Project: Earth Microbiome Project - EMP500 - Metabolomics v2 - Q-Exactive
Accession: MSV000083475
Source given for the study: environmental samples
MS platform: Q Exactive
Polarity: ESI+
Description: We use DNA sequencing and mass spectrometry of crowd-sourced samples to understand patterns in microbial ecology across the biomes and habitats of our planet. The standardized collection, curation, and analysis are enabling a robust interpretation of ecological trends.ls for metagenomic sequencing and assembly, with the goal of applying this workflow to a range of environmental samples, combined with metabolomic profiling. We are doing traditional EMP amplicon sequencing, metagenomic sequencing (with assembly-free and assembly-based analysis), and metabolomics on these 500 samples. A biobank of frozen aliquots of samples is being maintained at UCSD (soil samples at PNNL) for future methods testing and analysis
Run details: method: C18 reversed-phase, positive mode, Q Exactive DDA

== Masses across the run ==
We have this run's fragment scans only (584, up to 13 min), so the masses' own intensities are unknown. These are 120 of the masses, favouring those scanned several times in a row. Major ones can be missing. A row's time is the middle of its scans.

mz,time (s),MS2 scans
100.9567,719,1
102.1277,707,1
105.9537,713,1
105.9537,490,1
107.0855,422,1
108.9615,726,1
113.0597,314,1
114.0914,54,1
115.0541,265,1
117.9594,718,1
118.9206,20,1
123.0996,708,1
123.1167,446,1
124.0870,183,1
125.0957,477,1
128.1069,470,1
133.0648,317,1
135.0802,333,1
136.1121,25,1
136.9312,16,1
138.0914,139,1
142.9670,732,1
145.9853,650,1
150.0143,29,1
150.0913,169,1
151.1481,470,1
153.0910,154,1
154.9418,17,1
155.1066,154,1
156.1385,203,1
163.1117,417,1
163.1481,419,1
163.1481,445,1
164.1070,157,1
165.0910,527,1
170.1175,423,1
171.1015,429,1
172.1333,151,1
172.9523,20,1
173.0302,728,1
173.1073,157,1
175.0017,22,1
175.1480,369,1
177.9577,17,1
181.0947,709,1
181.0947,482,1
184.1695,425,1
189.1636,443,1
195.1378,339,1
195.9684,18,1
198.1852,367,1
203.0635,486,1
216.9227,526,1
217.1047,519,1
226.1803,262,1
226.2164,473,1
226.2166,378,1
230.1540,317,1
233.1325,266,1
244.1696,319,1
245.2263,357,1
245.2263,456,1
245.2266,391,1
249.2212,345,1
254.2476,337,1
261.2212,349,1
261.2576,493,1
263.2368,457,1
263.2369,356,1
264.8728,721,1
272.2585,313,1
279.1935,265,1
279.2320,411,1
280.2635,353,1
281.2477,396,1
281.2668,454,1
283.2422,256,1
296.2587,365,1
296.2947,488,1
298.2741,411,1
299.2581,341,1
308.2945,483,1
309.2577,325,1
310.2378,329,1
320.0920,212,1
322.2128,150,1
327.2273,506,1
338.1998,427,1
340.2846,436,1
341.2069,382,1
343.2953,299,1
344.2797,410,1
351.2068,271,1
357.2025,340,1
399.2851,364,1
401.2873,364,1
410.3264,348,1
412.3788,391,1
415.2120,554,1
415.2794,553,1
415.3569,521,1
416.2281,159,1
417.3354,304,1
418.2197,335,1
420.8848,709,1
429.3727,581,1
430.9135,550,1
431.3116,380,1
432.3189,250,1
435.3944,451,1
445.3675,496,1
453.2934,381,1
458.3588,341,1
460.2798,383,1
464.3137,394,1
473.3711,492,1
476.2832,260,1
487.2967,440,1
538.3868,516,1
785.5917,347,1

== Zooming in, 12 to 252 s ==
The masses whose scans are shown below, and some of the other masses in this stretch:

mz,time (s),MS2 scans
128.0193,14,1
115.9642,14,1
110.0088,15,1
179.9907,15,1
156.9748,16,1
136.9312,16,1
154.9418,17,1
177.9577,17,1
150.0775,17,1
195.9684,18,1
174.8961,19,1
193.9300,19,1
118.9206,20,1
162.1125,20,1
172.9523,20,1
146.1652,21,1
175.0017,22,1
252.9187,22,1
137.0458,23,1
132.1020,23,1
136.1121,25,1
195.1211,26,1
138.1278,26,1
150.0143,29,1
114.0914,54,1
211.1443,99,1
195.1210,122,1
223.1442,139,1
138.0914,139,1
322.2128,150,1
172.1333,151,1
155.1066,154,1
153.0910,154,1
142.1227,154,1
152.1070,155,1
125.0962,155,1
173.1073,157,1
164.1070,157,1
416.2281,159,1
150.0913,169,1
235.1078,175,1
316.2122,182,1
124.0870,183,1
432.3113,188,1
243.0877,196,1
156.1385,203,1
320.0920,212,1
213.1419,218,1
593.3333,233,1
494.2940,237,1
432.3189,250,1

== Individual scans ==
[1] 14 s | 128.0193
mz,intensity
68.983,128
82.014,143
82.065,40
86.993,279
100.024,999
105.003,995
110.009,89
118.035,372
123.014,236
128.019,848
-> Reads as magnesium adduct ion (MgC3H6NO3+). (p = 0.73)

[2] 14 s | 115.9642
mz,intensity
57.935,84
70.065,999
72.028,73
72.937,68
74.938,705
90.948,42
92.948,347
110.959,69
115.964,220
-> Reads as nickel adduct ion (NiC2H4NO+). A better scan would help confirm this. (p = 0.81)

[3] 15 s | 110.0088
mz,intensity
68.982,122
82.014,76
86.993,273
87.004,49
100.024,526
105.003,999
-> Reads as magnesium adduct ion (MgC3H4NO2+). (p = 0.97)

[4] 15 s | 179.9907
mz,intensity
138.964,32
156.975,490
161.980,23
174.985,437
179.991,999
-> Reads as inorganic or metal-containing ion. (p = 0.80)

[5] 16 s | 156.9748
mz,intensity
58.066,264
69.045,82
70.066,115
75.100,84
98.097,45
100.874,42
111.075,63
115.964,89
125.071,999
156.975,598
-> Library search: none. Formula: undetermined.

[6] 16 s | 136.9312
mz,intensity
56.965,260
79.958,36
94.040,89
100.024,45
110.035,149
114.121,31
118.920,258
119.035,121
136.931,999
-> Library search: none. Formula: undetermined. Mass differences fit H2O to 118.920, HPO3 to 56.965.

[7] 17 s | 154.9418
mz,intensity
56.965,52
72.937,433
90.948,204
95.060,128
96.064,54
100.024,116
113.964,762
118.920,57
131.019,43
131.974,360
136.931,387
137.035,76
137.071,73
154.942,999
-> Reads as inorganic or metal-containing ion. (p = 0.80)

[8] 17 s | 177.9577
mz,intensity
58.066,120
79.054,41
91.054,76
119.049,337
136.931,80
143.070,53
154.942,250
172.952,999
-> Reads as inorganic or metal-containing ion. A better scan would help confirm this. (p = 0.78)

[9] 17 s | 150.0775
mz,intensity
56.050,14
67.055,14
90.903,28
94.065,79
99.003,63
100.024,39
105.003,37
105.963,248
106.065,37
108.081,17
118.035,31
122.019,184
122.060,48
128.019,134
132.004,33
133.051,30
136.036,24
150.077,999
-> C6H8N5+; most likely C6H7N5 as [M+H]+. No structure assigned.

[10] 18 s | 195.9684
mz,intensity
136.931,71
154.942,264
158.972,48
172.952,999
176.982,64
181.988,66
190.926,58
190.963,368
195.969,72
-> Reads as inorganic or metal-containing ion. (p = 0.80)

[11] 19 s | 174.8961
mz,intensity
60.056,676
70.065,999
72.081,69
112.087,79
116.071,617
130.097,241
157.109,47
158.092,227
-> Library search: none. Formula: undetermined.

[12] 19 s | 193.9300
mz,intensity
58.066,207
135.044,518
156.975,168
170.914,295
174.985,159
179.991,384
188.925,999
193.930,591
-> Reads as inorganic or metal-containing ion. (p = 0.80)

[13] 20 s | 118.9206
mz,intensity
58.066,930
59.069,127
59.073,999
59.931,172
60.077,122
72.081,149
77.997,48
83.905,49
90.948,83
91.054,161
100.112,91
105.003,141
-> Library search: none. Formula: undetermined.

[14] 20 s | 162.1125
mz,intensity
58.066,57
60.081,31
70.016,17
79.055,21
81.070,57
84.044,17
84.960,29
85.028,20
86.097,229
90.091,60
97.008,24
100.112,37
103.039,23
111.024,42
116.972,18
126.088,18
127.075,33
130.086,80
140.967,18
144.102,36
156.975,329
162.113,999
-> Composition C7H16NO3+; not identified further. (p = 0.98).
Peaks:
  58.066 C3H8N+
  60.081 C3H10N+
  79.055 C6H7+
  81.070 C6H9+
  84.044 C4H6NO+
  85.028 C4H5O2+
  86.097 C5H12N+ (loss of C2H4O3)
  90.091 C4H12NO+ (loss of C3H4O2)
  100.112 C6H14N+ (loss of CH2O3)
  103.039 C4H7O3+ (loss of C3H9N)
  127.075 C7H11O2+ (loss of H2O + NH3)
  130.086 C6H12NO2+ (loss of CH4O)
  144.102 C7H14NO2+ (loss of H2O)
  162.113 C7H16NO3+ precursor

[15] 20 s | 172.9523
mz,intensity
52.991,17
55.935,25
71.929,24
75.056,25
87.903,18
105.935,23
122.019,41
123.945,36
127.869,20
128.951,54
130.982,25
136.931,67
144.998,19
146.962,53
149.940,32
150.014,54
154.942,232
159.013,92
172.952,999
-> Reads as inorganic or metal-containing ion. (p = 0.65)

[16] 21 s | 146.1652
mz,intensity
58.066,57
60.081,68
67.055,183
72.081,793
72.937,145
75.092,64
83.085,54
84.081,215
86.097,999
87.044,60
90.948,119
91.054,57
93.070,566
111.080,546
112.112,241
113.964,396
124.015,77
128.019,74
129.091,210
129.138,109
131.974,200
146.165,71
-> [M+H]+ of C7H19N3; best candidate, uncertain: spermidine, NCCCCNCCCN.

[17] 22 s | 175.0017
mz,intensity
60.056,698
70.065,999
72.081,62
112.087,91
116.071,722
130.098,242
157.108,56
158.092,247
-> Composition C5H4KN4O+; not identified further. This ion alone may not settle the call. Much of the strong signal is not assigned to this ion.

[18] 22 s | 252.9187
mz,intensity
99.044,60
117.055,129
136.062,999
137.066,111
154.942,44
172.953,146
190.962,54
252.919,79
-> Reads as inorganic or metal-containing ion. A better scan would help confirm this. (p = 0.78)

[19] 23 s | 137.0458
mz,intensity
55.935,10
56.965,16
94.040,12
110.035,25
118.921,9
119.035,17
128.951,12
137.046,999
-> [M+H]+ of C5H4N4O, probably Hypoxanthine, Oc1ncnc2nc[nH]c12. (p = 0.72).
Ranked candidates for C5H4N4O [M+H]+:
  Hypoxanthine, Oc1ncnc2nc[nH]c12 (0.72)
  Allopurinol, Oc1ncnc2n[nH]cc12 (0.03)
  other (0.25)
Peaks:
  94.040 C4H4N3+ (loss of HNCO)
  110.035 C4H4N3O+ (loss of HCN)
  119.035 C5H3N4+ (loss of H2O)
  137.046 C5H5N4O+ precursor

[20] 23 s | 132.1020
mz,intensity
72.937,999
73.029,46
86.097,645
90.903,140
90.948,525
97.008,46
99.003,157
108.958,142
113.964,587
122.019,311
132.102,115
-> Composition C6H14NO2+; not identified further. Much of the strong signal is not assigned to this ion.

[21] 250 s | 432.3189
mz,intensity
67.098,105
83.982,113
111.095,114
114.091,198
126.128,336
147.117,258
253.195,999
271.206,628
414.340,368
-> Tentative composition C27H43O4+. What was isolated is the M+1 isotope of that ion. (p = 0.88)

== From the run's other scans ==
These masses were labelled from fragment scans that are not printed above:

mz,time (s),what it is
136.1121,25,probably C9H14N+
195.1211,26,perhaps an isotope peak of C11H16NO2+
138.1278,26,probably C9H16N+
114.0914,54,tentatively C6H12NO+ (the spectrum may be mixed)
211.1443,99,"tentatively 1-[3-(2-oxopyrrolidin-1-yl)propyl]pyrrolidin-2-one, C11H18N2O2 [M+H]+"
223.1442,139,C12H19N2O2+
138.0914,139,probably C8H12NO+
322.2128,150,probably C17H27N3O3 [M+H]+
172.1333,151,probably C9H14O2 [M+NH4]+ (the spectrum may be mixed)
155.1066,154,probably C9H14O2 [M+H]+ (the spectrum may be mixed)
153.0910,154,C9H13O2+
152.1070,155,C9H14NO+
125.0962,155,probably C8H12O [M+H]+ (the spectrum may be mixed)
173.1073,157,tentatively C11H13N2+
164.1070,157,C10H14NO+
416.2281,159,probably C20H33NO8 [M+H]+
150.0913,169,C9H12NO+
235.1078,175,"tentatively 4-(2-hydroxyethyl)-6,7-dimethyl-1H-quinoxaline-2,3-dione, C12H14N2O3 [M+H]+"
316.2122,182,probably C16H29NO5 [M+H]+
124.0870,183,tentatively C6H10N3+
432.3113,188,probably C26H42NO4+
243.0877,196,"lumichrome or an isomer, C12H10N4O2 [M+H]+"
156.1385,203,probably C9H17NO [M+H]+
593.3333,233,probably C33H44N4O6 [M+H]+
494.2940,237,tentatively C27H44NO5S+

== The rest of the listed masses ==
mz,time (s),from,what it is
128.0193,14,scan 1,probably a magnesium adduct ion
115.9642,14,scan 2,probably a nickel adduct ion
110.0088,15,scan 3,probably a magnesium adduct ion
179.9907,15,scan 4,probably an inorganic or metal-containing ion
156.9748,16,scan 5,unassigned
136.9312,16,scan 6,unassigned
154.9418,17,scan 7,probably an inorganic or metal-containing ion
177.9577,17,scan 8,probably an inorganic or metal-containing ion
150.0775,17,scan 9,probably C6H7N5 [M+H]+
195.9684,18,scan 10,probably an inorganic or metal-containing ion
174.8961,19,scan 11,unassigned
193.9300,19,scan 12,probably an inorganic or metal-containing ion
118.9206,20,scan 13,unassigned
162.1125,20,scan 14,C7H16NO3+
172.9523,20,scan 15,probably an inorganic or metal-containing ion
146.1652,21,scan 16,"tentatively spermidine, C7H19N3 [M+H]+"
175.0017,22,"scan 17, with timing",probably [M+K]+ of the molecule that gives 137.0458 (likely Hypoxanthine)
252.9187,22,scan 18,probably an inorganic or metal-containing ion
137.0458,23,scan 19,"likely Hypoxanthine, C5H4N4O [M+H]+"
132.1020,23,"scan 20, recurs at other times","probably C6H14NO2+ (the spectrum may be mixed) (perhaps background, or a peak's tail)"
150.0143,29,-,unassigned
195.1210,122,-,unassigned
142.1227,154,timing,probably [M+NH4]+ of the molecule that gives 125.0962 (C8H12O)
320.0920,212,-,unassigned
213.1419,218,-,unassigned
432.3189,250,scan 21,perhaps an isotope peak of C27H43O4+

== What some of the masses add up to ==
- At 23 s, 2 masses probably come from one molecule, likely Hypoxanthine (C5H4N4O): 137.0458 [M+H]+ and 175.0017 [M+K]+.
- At 155 s, 2 masses probably come from one molecule, C8H12O: 125.0962 [M+H]+ and 142.1227 [M+NH4]+.